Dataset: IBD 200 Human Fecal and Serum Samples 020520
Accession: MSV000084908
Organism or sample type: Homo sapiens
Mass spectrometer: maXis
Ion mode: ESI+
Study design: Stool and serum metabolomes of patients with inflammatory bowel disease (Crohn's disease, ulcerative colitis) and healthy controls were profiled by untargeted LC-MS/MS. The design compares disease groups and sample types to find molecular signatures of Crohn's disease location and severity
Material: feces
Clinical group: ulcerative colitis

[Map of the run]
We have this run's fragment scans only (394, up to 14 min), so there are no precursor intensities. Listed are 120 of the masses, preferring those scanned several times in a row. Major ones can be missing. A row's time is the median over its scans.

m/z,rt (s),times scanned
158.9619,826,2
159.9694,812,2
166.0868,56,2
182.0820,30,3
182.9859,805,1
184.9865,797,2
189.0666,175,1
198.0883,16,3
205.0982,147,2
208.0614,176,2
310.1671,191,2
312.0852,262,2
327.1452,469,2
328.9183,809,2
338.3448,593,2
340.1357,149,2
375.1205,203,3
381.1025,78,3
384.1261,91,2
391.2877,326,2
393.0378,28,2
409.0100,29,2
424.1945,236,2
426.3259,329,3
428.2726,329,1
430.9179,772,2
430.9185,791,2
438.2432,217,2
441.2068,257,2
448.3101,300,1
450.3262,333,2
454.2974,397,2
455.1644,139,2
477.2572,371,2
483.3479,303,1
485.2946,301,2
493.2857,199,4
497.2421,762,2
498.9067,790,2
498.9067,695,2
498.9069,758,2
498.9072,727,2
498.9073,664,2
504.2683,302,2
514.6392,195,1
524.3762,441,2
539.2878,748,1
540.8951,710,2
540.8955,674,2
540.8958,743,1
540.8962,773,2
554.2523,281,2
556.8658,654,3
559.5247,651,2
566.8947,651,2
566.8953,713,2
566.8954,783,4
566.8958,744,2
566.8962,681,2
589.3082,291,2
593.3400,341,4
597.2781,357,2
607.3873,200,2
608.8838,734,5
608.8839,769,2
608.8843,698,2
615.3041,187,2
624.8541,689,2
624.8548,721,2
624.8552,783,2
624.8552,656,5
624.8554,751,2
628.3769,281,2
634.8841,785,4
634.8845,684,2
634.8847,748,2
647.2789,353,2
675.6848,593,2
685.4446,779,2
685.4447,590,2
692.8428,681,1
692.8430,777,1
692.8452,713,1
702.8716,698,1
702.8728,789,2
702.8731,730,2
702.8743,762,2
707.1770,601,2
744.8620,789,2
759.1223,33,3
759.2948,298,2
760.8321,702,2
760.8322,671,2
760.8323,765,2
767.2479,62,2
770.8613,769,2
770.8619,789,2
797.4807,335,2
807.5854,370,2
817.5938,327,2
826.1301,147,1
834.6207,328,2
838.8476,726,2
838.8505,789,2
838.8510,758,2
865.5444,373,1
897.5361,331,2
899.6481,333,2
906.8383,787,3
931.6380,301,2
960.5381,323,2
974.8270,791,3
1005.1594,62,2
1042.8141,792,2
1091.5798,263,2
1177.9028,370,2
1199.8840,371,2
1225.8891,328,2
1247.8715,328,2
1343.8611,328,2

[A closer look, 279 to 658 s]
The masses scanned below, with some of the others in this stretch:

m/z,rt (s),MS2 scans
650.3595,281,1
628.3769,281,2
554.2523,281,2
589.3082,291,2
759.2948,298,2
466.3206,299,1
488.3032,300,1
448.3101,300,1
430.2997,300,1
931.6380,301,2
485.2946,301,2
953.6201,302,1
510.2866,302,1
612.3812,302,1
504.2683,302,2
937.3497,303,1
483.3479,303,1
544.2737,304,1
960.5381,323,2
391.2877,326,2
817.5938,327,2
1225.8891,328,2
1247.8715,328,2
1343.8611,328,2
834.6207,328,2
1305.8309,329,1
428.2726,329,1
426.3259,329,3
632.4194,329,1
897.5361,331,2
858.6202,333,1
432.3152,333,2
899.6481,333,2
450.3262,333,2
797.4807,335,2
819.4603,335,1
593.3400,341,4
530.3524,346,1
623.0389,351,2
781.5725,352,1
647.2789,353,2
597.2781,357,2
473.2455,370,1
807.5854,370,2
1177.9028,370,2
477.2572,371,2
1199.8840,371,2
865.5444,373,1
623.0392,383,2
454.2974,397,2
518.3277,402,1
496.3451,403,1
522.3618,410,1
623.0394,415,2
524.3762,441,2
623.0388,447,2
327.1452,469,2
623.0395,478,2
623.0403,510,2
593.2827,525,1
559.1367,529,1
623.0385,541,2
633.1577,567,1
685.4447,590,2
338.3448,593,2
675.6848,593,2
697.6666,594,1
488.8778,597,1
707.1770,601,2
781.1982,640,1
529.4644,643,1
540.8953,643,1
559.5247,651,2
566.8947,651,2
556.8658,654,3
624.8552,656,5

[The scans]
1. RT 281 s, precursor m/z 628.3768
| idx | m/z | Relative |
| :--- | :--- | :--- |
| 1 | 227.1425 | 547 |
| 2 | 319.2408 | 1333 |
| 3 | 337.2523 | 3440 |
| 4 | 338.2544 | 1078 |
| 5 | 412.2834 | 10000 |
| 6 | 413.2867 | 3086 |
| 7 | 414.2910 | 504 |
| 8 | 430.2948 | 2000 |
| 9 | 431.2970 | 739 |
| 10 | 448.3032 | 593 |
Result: Likely formula C32H53NO11 ([M+H]+, ion C32H54NO11+). Likely class: Steroids and steroid derivatives.
Candidates for C32H53NO11 [M+H]+, with the chance of each: CC(CCC(=O)NCC(=O)O)C1CCC2C3C(O)CC4CC(OC5OC(CO)C(O)C(O)C5O)CCC4(C)C3CC(O)C12C (in silico) 0.18; none of these 0.82
Peak formulas, by exact mass: 227.1425 = C16H19O+; 319.2408 = C24H31+; 337.2523 = C17H37O6+; 412.2834 = C19H42NO8+; 448.3032 = C26H42NO5+

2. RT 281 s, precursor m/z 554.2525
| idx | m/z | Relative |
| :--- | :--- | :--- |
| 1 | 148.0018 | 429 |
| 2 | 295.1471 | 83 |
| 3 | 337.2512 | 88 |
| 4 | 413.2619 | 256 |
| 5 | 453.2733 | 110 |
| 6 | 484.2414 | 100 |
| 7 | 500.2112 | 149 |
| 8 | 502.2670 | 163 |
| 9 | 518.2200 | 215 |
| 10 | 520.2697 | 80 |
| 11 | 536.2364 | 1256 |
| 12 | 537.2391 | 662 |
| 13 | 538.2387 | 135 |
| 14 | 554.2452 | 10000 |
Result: Precursor loses 2 H2O to 518.2200, 3 H2O to 500.2112. No confident formula. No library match.

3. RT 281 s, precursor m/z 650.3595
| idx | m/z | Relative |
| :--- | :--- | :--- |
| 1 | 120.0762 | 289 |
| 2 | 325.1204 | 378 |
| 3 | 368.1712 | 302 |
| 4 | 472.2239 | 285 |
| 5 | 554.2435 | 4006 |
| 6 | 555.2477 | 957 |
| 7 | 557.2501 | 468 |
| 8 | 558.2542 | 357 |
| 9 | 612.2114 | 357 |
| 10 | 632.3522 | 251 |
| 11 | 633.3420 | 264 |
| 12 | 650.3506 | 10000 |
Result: Appears at about the same time as scan 1, and together they fit one molecule, C32H53NO11, as [M+H]+ there and [M+Na]+ here. That would make the ion C32H53NNaO11+.
Peak formulas, by exact mass: 120.0762 = C6H11NNa+; 472.2239 = C24H35NNaO7+; 650.3506 = C32H53NNaO11+ (precursor)

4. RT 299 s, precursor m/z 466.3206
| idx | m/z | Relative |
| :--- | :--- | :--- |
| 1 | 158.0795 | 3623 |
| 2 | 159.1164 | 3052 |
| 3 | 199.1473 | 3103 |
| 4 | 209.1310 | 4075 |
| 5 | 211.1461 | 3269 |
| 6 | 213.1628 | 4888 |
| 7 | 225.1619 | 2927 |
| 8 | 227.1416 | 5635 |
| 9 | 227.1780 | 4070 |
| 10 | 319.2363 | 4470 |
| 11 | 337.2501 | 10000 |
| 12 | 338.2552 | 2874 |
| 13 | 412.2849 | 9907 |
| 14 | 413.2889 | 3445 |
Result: C26H43NO6, seen as [M+H]+. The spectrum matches glycocholic acid, CC12C(O)CC3C(C(O)CC4CC(O)CCC43C)C1CCC2C(C)CCC(=O)NCC(=O)O (MSI level 2).
Peak formulas, by exact mass: 158.0795 = C7H12NO3+ (piece *C(C)CCC(=O)NCC(=O)O); 159.1164 = C12H15+; 199.1473 = C15H19+; 209.1310 = C16H17+; 211.1461 = C16H19+; 213.1628 = C16H21+; 225.1619 = C17H21+; 227.1416 = C16H19O+; 227.1780 = C17H23+; 319.2363 = C24H31+; 337.2501 = C24H33O+

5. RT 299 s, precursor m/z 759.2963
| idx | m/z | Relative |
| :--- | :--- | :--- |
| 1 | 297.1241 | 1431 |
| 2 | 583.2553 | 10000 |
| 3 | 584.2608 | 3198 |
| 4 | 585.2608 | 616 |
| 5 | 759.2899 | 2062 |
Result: Likely formula C39H42N4O12 ([M+H]+, ion C39H43N4O12+).

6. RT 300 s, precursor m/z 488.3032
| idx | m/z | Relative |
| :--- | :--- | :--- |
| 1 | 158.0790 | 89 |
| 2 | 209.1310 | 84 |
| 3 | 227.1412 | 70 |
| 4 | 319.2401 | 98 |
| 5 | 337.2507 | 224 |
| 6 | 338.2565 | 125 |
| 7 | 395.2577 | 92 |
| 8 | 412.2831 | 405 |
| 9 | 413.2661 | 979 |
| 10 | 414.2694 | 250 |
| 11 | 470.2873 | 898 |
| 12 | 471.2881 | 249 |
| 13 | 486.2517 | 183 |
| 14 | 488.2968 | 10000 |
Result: Comes out with scan 4, and together they fit one molecule, C26H43NO6, as [M+H]+ there and [M+Na]+ here. So this ion is probably C26H43NNaO6+.
Peak formulas, by exact mass: 158.0790 = C7H12NO3+; 209.1310 = C16H17+; 227.1412 = C16H19O+; 319.2401 = C24H31+; 337.2507 = C24H33O+; 412.2831 = C26H38NO3+; 413.2661 = C26H37O4+; 488.2968 = C26H43NNaO6+ (precursor)

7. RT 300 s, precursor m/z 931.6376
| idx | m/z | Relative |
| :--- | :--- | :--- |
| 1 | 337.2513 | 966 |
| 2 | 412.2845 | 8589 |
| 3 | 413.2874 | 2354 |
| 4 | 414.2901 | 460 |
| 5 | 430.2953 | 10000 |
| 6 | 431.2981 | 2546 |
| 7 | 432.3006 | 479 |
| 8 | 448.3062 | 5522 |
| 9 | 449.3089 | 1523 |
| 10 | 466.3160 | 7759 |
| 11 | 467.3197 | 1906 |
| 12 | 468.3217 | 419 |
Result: Elutes with scan 4, and the two masses fit one molecule, C26H43NO6, as [M+H]+ there and [2M+H]+ here. So this ion is probably C52H87N2O12+.
Peak formulas, by exact mass: 337.2513 = C24H33O+; 412.2845 = C19H42NO8+

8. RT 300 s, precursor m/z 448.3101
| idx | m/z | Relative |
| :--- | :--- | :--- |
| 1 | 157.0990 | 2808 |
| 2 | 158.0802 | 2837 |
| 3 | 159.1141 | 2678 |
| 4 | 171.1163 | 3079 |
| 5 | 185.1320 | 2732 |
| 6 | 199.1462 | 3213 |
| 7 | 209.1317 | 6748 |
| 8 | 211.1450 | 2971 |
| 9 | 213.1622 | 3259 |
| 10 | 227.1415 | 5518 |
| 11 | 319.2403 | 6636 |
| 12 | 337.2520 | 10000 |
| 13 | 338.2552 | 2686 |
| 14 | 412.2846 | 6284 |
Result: Elutes with scan 4, and together they fit one molecule, C26H43NO6, as [M+H]+ there and [M+H-H2O]+ here. So this ion is probably C26H42NO5+.
Peak formulas, by exact mass: 157.0990 = C12H13+; 158.0802 = C7H12NO3+; 159.1141 = C12H15+; 171.1163 = C13H15+; 185.1320 = C14H17+; 199.1462 = C15H19+; 209.1317 = C16H17+; 211.1450 = C16H19+; 213.1622 = C16H21+; 227.1415 = C16H19O+; 319.2403 = C24H31+; 337.2520 = C24H33O+

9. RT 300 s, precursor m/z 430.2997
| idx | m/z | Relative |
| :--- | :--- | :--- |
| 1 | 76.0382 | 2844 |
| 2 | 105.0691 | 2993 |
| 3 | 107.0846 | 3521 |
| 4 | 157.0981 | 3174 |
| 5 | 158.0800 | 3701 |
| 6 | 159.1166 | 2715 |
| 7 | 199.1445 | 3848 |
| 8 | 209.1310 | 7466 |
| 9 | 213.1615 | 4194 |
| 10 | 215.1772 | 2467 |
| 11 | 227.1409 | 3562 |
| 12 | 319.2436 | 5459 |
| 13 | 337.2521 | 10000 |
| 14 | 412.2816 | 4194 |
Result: Comes out with scan 4, and the two masses fit one molecule, C26H43NO6, as [M+H]+ there and [M+H-2H2O]+ here. The ion is then C26H40NO4+.
Peak formulas, by exact mass: 76.0382 = C2H6NO2+; 105.0691 = C8H9+; 107.0846 = C8H11+; 158.0800 = C7H12NO3+; 209.1310 = C16H17+; 213.1615 = C16H21+; 215.1772 = C16H23+; 227.1409 = C16H19O+; 412.2816 = C26H38NO3+

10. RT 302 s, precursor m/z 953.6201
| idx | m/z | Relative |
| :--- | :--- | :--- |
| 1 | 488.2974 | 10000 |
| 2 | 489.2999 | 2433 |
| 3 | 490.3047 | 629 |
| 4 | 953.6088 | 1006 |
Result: Elutes with scan 4, and the two masses fit one molecule, C26H43NO6, as [M+H]+ there and [2M+Na]+ here. The ion is then C52H86N2NaO12+.

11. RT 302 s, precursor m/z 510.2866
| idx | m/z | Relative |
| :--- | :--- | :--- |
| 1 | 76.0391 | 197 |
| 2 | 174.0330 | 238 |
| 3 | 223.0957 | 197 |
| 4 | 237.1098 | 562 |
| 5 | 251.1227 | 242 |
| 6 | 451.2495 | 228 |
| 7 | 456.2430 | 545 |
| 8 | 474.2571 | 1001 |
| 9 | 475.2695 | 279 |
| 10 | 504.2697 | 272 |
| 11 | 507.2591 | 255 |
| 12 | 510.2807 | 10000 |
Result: Elutes with scan 4, and together they fit one molecule, C26H43NO6, as [M+H]+ there and [M+2Na-H]+ here. Going by this scan only: Precursor loses 2 H2O to 474.2571. By mass alone: 76.0391 C2H6NO2+. No confident formula. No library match.

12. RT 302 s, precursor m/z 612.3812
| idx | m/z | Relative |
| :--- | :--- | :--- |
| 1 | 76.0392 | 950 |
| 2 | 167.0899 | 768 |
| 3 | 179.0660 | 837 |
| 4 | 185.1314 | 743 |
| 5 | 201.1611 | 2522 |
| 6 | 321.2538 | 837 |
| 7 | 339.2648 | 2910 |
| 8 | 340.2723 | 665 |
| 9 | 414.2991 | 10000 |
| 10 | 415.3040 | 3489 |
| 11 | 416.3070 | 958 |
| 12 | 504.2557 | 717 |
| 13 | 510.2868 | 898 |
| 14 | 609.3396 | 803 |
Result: Likely formula C32H53NO10 ([M+H]+, ion C32H54NO10+). Likely class: Steroids and steroid derivatives.
Candidates for C32H53NO10 [M+H]+, with the chance of each: CC(CCC(=O)NCC(=O)O)C1CCC2C3C(O)CC4CC(OC5OC(CO)C(O)C(O)C5O)CCC4(C)C3CCC12C (in silico) 0.11; CC(CCC(=O)NCC(=O)O)C1CCC2C3CCC4CC(OC5OC(CO)C(O)C(O)C5O)CCC4(C)C3CC(O)C12C 0.06; none of these 0.83
Peak formulas, by exact mass: 76.0392 = C2H6NO2+; 167.0899 = C6H15O5+; 185.1314 = C14H17+; 201.1611 = C15H21+; 321.2538 = C24H33+; 339.2648 = C24H35O+; 414.2991 = C26H40NO3+

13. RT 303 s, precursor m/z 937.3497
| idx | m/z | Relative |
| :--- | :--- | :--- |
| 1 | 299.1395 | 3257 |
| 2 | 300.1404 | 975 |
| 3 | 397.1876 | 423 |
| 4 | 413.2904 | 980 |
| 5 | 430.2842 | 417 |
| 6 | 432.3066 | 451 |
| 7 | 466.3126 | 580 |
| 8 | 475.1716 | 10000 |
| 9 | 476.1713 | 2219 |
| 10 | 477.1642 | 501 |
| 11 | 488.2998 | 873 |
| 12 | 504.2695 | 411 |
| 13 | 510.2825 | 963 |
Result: Likely formula C45H52N4O18 ([M+H]+, ion C45H53N4O18+). A better scan would help confirm this.
Candidates for C45H52N4O18 [M+H]+, with the chance of each: Bilirubin diglucuronide, C=CC1=C(C)C(=Cc2[nH]c(Cc3[nH]c(C=C4NC(=O)C(C)=C4C=C)c(C)c3CCC(=O)OC3OC(C(=O)O)C(O)C(O)C3O)c(CCC(=O)OC3OC(C(=O)O)C(O)C(O)C3O)c2C)NC1=O 0.22; C=CC1=C(C)C(OC(=O)C2OC(O)C(O)C(O)C2O)=NC1=Cc1[nH]c(Cc2[nH]c(C=C3N=C(OC(=O)C4OC(O)C(O)C(O)C4O)C(C=C)=C3C)c(C)c2CCC(=O)O)c(CCC(=O)O)c1C 0.03; none of these 0.75
Peak formulas, by exact mass: 432.3066 = C26H42NO4+

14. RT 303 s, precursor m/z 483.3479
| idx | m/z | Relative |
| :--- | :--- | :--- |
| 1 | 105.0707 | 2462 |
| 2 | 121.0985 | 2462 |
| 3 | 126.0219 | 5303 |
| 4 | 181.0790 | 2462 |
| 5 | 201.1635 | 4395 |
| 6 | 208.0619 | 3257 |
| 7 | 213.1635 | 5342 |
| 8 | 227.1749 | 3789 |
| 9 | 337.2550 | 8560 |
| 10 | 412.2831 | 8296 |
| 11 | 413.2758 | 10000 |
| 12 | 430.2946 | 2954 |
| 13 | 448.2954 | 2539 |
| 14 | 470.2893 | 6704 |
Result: Likely glycocholic acid, CC(CCC(=O)NCC(=O)O)C1CCC2C3C(O)CC4CC(O)CCC4(C)C3CC(O)C12C or a close isomer (C26H43NO6, [M+NH4]+).

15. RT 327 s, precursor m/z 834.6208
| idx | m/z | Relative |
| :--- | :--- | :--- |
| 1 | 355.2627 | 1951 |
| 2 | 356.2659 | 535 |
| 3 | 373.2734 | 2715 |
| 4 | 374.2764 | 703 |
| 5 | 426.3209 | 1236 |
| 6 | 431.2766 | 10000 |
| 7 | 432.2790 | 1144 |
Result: The ion is C48H84NO10+. Likely class: Steroids and steroid derivatives.
Peak formulas, by exact mass: 431.2766 = C26H39O5+

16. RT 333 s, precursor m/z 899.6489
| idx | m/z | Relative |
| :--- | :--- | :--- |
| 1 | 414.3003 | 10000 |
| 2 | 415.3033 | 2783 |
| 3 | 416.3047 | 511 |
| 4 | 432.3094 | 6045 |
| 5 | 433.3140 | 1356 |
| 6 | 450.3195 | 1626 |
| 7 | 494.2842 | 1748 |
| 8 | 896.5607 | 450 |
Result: The ion is C52H87N2O10+. Likely class: Steroids and steroid derivatives.
Peak formulas, by exact mass: 494.2842 = C30H40NO5+

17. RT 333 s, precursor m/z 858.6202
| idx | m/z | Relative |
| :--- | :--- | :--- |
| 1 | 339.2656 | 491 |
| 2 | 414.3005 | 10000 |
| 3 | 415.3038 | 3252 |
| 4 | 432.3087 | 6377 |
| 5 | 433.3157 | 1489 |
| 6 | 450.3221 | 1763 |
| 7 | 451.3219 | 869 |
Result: Ion formula probably C50H84NO10+. Another ion of the same compound would help confirm this.

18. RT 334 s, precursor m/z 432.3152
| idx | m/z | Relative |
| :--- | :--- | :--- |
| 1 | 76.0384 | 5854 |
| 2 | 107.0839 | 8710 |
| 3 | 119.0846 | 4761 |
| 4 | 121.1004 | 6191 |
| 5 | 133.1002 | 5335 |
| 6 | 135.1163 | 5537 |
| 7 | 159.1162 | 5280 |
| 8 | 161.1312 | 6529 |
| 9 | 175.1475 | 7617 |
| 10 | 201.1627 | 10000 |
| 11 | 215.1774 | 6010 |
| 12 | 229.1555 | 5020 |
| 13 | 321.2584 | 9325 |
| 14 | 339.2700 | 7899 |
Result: The ion is C26H42NO4+. Possibly formed in the source.
Peak formulas, by exact mass: 76.0384 = C2H6NO2+; 107.0839 = C8H11+; 119.0846 = C9H11+; 121.1004 = C9H13+; 133.1002 = C10H13+; 135.1163 = C10H15+; 159.1162 = C12H15+; 161.1312 = C12H17+; 175.1475 = C13H19+; 201.1627 = C15H21+; 215.1774 = C16H23+; 229.1555 = C16H21O+

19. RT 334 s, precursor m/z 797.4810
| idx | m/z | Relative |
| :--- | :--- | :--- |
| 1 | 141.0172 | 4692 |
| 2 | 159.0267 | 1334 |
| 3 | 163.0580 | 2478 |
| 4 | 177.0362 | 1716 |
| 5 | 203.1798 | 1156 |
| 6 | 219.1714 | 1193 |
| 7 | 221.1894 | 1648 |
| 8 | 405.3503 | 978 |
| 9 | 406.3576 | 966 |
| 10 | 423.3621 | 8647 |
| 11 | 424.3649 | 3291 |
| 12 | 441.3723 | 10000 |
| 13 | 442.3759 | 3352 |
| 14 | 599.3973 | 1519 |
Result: The ion is C42H69O14+. Likely class: Prenol lipids.
Peak formulas, by exact mass: 141.0172 = C6H5O4+; 159.0267 = C6H7O5+; 163.0580 = C6H11O5+; 177.0362 = C6H9O6+; 219.1714 = C15H23O+; 221.1894 = C15H25O+; 599.3973 = C29H59O12+

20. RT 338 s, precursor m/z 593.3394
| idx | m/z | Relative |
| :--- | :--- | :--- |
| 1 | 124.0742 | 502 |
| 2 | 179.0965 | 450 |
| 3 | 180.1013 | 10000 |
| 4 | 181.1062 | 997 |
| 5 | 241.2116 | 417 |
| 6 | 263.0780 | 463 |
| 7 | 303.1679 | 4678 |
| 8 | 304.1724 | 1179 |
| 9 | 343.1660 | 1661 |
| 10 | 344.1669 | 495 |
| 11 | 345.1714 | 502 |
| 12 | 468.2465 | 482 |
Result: [M+H]+ of C33H44N4O6; best candidate, uncertain: Urobilinogen, CCC1=C(C)C(Cc2[nH]c(Cc3[nH]c(CC4NC(=O)C(C)=C4CC)c(C)c3CCC(=O)O)c(CCC(=O)O)c2C)NC1=O.
Candidates for C33H44N4O6 [M+H]+, with the chance of each: Urobilinogen, CCC1=C(C)C(Cc2[nH]c(Cc3[nH]c(CC4NC(=O)C(C)=C4CC)c(C)c3CCC(=O)O)c(CCC(=O)O)c2C)NC1=O 0.64; CCC1=C(C)C(Cc2[nH]c(Cc3[nH]c(CC4NC(=O)C(CC)=C4C)c(C)c3CCC(=O)O)c(CCC(=O)O)c2C)NC1=O 0.06; none of these 0.30
Peak formulas, by exact mass: 124.0742 = C7H10NO+; 180.1013 = C10H14NO2+; 263.0780 = C16H11N2O2+; 303.1679 = C17H23N2O3+; 343.1660 = C24H23O2+

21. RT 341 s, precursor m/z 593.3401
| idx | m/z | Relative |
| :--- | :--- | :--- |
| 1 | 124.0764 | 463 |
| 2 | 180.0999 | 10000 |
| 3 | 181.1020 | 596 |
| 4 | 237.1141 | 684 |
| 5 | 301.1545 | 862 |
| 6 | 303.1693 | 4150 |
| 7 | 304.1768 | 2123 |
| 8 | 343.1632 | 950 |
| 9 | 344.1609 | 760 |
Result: [M+H]+ of C33H44N4O6; best candidate, uncertain: Urobilinogen, CCC1=C(C)C(Cc2[nH]c(Cc3[nH]c(CC4NC(=O)C(C)=C4CC)c(C)c3CCC(=O)O)c(CCC(=O)O)c2C)NC1=O.
Candidates for C33H44N4O6 [M+H]+, with the chance of each: Urobilinogen, CCC1=C(C)C(Cc2[nH]c(Cc3[nH]c(CC4NC(=O)C(C)=C4CC)c(C)c3CCC(=O)O)c(CCC(=O)O)c2C)NC1=O 0.62; CCC1=C(C)C(Cc2[nH]c(Cc3[nH]c(CC4NC(=O)C(CC)=C4C)c(C)c3CCC(=O)O)c(CCC(=O)O)c2C)NC1=O 0.06; none of these 0.32
Peak formulas, by exact mass: 180.0999 = C10H14NO2+; 301.1545 = C22H21O+; 304.1768 = C20H22N3+; 344.1609 = C23H22NO2+

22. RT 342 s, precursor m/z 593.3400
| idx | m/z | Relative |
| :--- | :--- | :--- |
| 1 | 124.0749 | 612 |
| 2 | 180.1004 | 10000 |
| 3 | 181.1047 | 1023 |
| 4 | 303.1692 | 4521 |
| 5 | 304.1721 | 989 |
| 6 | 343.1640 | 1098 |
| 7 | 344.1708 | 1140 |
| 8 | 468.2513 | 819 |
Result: [M+H]+ of C33H44N4O6; best candidate, uncertain: Urobilinogen, CCC1=C(C)C(Cc2[nH]c(Cc3[nH]c(CC4NC(=O)C(C)=C4CC)c(C)c3CCC(=O)O)c(CCC(=O)O)c2C)NC1=O.
Candidates for C33H44N4O6 [M+H]+, with the chance of each: Urobilinogen, CCC1=C(C)C(Cc2[nH]c(Cc3[nH]c(CC4NC(=O)C(C)=C4CC)c(C)c3CCC(=O)O)c(CCC(=O)O)c2C)NC1=O 0.65; CCC1=C(C)C(Cc2[nH]c(Cc3[nH]c(CC4NC(=O)C(CC)=C4C)c(C)c3CCC(=O)O)c(CCC(=O)O)c2C)NC1=O 0.06; none of these 0.29
Peak formulas, by exact mass: 124.0749 = C7H10NO+; 180.1004 = C10H14NO2+; 344.1708 = C22H22N3O+; 468.2513 = C31H34NO3+

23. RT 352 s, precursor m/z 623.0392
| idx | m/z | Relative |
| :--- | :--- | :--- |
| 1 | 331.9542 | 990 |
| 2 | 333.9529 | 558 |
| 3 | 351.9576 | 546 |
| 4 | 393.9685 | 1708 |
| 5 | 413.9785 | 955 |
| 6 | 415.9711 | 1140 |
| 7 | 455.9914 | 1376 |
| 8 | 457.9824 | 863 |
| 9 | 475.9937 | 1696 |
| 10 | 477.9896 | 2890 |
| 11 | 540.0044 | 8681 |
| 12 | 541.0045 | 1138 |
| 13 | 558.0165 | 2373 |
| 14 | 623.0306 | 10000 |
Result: Likely inorganic or metal-containing ion. A better scan would help confirm this.

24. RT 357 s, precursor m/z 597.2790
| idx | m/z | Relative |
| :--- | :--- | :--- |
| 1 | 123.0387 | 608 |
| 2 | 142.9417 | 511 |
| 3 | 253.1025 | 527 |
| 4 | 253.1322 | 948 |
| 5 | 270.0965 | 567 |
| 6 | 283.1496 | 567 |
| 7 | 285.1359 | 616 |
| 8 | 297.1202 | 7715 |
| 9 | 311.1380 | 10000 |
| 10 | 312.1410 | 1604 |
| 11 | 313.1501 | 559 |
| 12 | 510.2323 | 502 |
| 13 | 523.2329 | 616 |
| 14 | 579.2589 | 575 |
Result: Likely formula C34H36N4O6 ([M+H]+, ion C34H37N4O6+). A better scan would help confirm this.
Peak formulas, by exact mass: 123.0387 = C2H7N2O4+; 253.1322 = C16H17N2O+; 285.1359 = C20H17N2+; 297.1202 = C17H17N2O3+; 510.2323 = C31H32N3O4+; 523.2329 = C31H31N4O4+; 579.2589 = C34H35N4O5+

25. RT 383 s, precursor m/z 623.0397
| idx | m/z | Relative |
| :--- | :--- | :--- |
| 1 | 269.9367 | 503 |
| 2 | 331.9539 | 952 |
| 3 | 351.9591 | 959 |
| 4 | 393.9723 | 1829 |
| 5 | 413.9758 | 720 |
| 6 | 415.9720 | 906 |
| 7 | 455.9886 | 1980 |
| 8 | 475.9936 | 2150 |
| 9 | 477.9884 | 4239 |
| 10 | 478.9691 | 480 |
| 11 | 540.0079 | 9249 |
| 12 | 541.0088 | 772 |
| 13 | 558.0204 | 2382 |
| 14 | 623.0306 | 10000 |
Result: Likely inorganic or metal-containing ion. A better scan would help confirm this.

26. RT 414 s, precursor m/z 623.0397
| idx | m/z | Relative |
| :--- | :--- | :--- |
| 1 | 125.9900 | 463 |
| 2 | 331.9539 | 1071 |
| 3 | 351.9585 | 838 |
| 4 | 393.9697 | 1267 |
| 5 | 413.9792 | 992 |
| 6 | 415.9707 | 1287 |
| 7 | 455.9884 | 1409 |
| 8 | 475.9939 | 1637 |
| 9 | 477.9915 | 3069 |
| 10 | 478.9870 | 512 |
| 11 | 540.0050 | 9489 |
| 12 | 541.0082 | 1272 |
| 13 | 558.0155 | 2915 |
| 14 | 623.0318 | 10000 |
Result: Likely inorganic or metal-containing ion. A better scan would help confirm this.

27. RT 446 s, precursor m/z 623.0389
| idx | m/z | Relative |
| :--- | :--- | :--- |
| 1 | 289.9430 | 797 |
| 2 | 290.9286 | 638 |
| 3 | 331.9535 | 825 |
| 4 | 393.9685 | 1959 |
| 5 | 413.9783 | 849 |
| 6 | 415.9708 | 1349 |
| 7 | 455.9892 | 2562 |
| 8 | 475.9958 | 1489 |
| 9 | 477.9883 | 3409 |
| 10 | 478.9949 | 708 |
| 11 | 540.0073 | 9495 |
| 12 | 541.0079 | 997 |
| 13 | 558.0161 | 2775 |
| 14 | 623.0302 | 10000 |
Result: Likely inorganic or metal-containing ion. A better scan would help confirm this.

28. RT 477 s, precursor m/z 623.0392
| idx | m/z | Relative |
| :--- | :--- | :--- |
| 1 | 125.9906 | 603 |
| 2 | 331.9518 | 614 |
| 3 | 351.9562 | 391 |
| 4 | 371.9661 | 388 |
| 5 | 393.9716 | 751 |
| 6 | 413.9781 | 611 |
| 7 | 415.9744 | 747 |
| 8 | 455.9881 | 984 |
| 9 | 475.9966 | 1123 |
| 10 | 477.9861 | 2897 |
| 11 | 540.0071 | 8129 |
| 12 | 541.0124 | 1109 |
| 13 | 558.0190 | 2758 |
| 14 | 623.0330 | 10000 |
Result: Likely inorganic or metal-containing ion. A better scan would help confirm this.

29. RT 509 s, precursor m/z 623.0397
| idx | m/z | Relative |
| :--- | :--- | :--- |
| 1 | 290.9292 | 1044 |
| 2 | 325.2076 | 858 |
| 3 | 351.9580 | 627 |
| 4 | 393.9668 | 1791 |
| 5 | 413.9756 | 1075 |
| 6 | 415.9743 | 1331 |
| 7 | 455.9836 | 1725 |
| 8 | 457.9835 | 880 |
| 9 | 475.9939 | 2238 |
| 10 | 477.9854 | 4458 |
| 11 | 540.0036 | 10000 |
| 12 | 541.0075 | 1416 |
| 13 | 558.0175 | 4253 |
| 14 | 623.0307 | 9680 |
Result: Likely inorganic or metal-containing ion. A better scan would help confirm this.

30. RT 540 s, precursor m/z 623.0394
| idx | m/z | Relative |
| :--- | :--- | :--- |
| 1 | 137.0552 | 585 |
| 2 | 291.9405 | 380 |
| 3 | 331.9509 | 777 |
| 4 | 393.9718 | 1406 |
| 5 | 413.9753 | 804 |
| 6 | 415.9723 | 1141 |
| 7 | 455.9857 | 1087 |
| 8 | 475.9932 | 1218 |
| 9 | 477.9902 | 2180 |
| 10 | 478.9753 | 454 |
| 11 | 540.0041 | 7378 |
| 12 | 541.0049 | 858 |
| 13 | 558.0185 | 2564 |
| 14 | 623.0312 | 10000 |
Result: Likely inorganic or metal-containing ion. A better scan would help confirm this.

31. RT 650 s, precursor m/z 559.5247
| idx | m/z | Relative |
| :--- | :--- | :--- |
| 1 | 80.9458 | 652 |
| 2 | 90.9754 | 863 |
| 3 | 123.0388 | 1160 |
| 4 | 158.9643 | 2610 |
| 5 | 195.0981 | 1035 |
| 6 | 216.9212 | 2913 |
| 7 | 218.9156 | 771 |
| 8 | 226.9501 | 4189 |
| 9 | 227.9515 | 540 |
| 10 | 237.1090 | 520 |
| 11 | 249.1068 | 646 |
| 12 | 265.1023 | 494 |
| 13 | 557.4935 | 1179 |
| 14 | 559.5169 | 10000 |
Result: Likely inorganic or metal-containing ion.

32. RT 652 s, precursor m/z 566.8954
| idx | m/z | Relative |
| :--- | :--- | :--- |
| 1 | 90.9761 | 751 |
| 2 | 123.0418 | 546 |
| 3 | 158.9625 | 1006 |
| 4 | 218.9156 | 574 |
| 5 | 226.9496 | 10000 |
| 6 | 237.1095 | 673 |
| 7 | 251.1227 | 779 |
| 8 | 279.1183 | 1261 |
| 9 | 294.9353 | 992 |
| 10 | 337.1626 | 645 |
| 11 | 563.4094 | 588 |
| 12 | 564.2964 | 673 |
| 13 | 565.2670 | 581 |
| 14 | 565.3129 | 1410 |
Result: Likely inorganic or metal-containing ion. A better scan would help confirm this.

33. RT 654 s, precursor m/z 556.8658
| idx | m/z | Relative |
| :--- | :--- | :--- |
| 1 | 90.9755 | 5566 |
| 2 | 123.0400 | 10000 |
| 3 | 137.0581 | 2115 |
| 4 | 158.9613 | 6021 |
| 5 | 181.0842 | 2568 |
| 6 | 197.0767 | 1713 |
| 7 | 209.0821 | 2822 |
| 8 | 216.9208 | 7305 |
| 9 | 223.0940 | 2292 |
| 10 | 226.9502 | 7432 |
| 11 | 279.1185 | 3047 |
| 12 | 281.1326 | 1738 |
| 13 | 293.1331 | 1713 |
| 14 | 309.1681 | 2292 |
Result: Likely inorganic or metal-containing ion. A better scan would help confirm this.

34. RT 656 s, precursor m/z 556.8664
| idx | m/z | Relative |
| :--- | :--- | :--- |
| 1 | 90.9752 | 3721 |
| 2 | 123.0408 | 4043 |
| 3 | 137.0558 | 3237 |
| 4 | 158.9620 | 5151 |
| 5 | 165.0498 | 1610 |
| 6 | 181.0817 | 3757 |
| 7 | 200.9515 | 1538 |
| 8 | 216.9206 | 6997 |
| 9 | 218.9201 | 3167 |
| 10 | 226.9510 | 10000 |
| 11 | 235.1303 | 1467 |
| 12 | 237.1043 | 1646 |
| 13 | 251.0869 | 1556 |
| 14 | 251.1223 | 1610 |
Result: Likely inorganic or metal-containing ion.

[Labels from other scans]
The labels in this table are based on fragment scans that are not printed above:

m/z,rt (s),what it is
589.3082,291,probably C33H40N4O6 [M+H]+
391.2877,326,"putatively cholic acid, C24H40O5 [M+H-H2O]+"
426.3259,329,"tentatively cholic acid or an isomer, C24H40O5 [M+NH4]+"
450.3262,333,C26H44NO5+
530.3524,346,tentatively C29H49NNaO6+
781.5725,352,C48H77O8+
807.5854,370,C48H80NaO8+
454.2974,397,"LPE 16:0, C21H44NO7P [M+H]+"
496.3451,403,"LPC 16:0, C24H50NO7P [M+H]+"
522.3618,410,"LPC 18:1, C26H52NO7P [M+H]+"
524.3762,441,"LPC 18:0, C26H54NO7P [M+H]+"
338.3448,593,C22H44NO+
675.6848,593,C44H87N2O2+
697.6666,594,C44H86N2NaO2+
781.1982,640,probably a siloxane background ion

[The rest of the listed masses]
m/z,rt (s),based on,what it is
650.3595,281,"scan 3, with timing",probably [M+Na]+ of the molecule that gives 628.3769 (C32H53NO11)
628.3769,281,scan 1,probably C32H53NO11 [M+H]+
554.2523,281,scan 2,unassigned
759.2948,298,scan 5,probably C39H42N4O12 [M+H]+
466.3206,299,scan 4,"putatively glycocholic acid, C26H43NO6 [M+H]+"
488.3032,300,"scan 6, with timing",probably [M+Na]+ of the molecule that gives 466.3206 (putatively glycocholic acid)
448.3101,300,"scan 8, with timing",probably [M+H-H2O]+ of the molecule that gives 466.3206 (putatively glycocholic acid)
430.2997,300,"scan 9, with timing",probably [M+H-2H2O]+ of the molecule that gives 466.3206 (putatively glycocholic acid)
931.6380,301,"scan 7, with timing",probably [2M+H]+ of the molecule that gives 466.3206 (putatively glycocholic acid)
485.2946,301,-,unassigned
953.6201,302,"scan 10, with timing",probably [2M+Na]+ of the molecule that gives 466.3206 (putatively glycocholic acid)
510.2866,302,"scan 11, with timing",probably [M+2Na-H]+ of the molecule that gives 466.3206 (putatively glycocholic acid)
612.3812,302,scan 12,probably C32H53NO10 [M+H]+
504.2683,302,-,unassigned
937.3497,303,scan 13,probably C45H52N4O18 [M+H]+
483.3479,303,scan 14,"likely glycocholic acid or an isomer, C26H43NO6 [M+NH4]+"
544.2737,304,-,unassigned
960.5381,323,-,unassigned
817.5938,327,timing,probably [2M+H]+ of the molecule that gives 391.2877 (putatively cholic acid)
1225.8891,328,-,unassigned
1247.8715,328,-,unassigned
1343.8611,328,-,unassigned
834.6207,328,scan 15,C48H84NO10+
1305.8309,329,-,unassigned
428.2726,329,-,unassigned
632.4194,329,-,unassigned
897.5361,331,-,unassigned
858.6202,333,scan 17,tentatively C50H84NO10+
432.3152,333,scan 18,C26H42NO4+
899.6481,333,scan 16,C52H87N2O10+
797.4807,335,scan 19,C42H69O14+
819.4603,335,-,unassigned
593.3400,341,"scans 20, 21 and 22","tentatively Urobilinogen, C33H44N4O6 [M+H]+"
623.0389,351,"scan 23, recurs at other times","probably an inorganic or metal-containing ion (perhaps background, or a peak's tail)"
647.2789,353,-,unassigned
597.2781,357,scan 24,probably C34H36N4O6 [M+H]+
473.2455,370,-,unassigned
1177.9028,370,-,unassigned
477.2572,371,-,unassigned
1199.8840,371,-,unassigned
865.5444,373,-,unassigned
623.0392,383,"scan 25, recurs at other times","probably an inorganic or metal-containing ion (perhaps background, or a peak's tail)"
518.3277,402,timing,probably [M+Na]+ of the molecule that gives 496.3451 (LPC 16:0)
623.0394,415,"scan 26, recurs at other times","probably an inorganic or metal-containing ion (perhaps background, or a peak's tail)"
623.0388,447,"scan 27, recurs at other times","probably an inorganic or metal-containing ion (perhaps background, or a peak's tail)"
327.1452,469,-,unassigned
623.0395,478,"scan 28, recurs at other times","probably an inorganic or metal-containing ion (perhaps background, or a peak's tail)"
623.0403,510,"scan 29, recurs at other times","probably an inorganic or metal-containing ion (perhaps background, or a peak's tail)"
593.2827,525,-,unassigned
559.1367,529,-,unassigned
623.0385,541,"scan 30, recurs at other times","probably an inorganic or metal-containing ion (perhaps background, or a peak's tail)"
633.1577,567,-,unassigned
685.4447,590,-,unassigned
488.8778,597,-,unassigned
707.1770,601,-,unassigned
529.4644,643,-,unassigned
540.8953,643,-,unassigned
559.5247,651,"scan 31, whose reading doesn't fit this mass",unassigned
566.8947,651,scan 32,probably an inorganic or metal-containing ion
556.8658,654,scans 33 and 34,probably an inorganic or metal-containing ion
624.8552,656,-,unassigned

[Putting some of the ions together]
- At 281 s, 2 masses probably come from one molecule, C32H53NO11: 628.3769 [M+H]+ and 650.3595 [M+Na]+.
- At 299 s, 7 masses probably come from one molecule, putatively glycocholic acid (C26H43NO6): 466.3206 [M+H]+, 488.3032 [M+Na]+, 448.3101 [M+H-H2O]+, 430.2997 [M+H-2H2O]+, 510.2866 [M+2Na-H]+, 931.6380 [2M+H]+ and 953.6201 [2M+Na]+.
- At 326 s, 2 masses probably come from one molecule, putatively cholic acid (C24H40O5): 391.2877 [M+H-H2O]+ and 817.5938 [2M+H]+.
- At 403 s, 2 masses probably come from one molecule, LPC 16:0 (C24H50NO7P): 496.3451 [M+H]+ and 518.3277 [M+Na]+.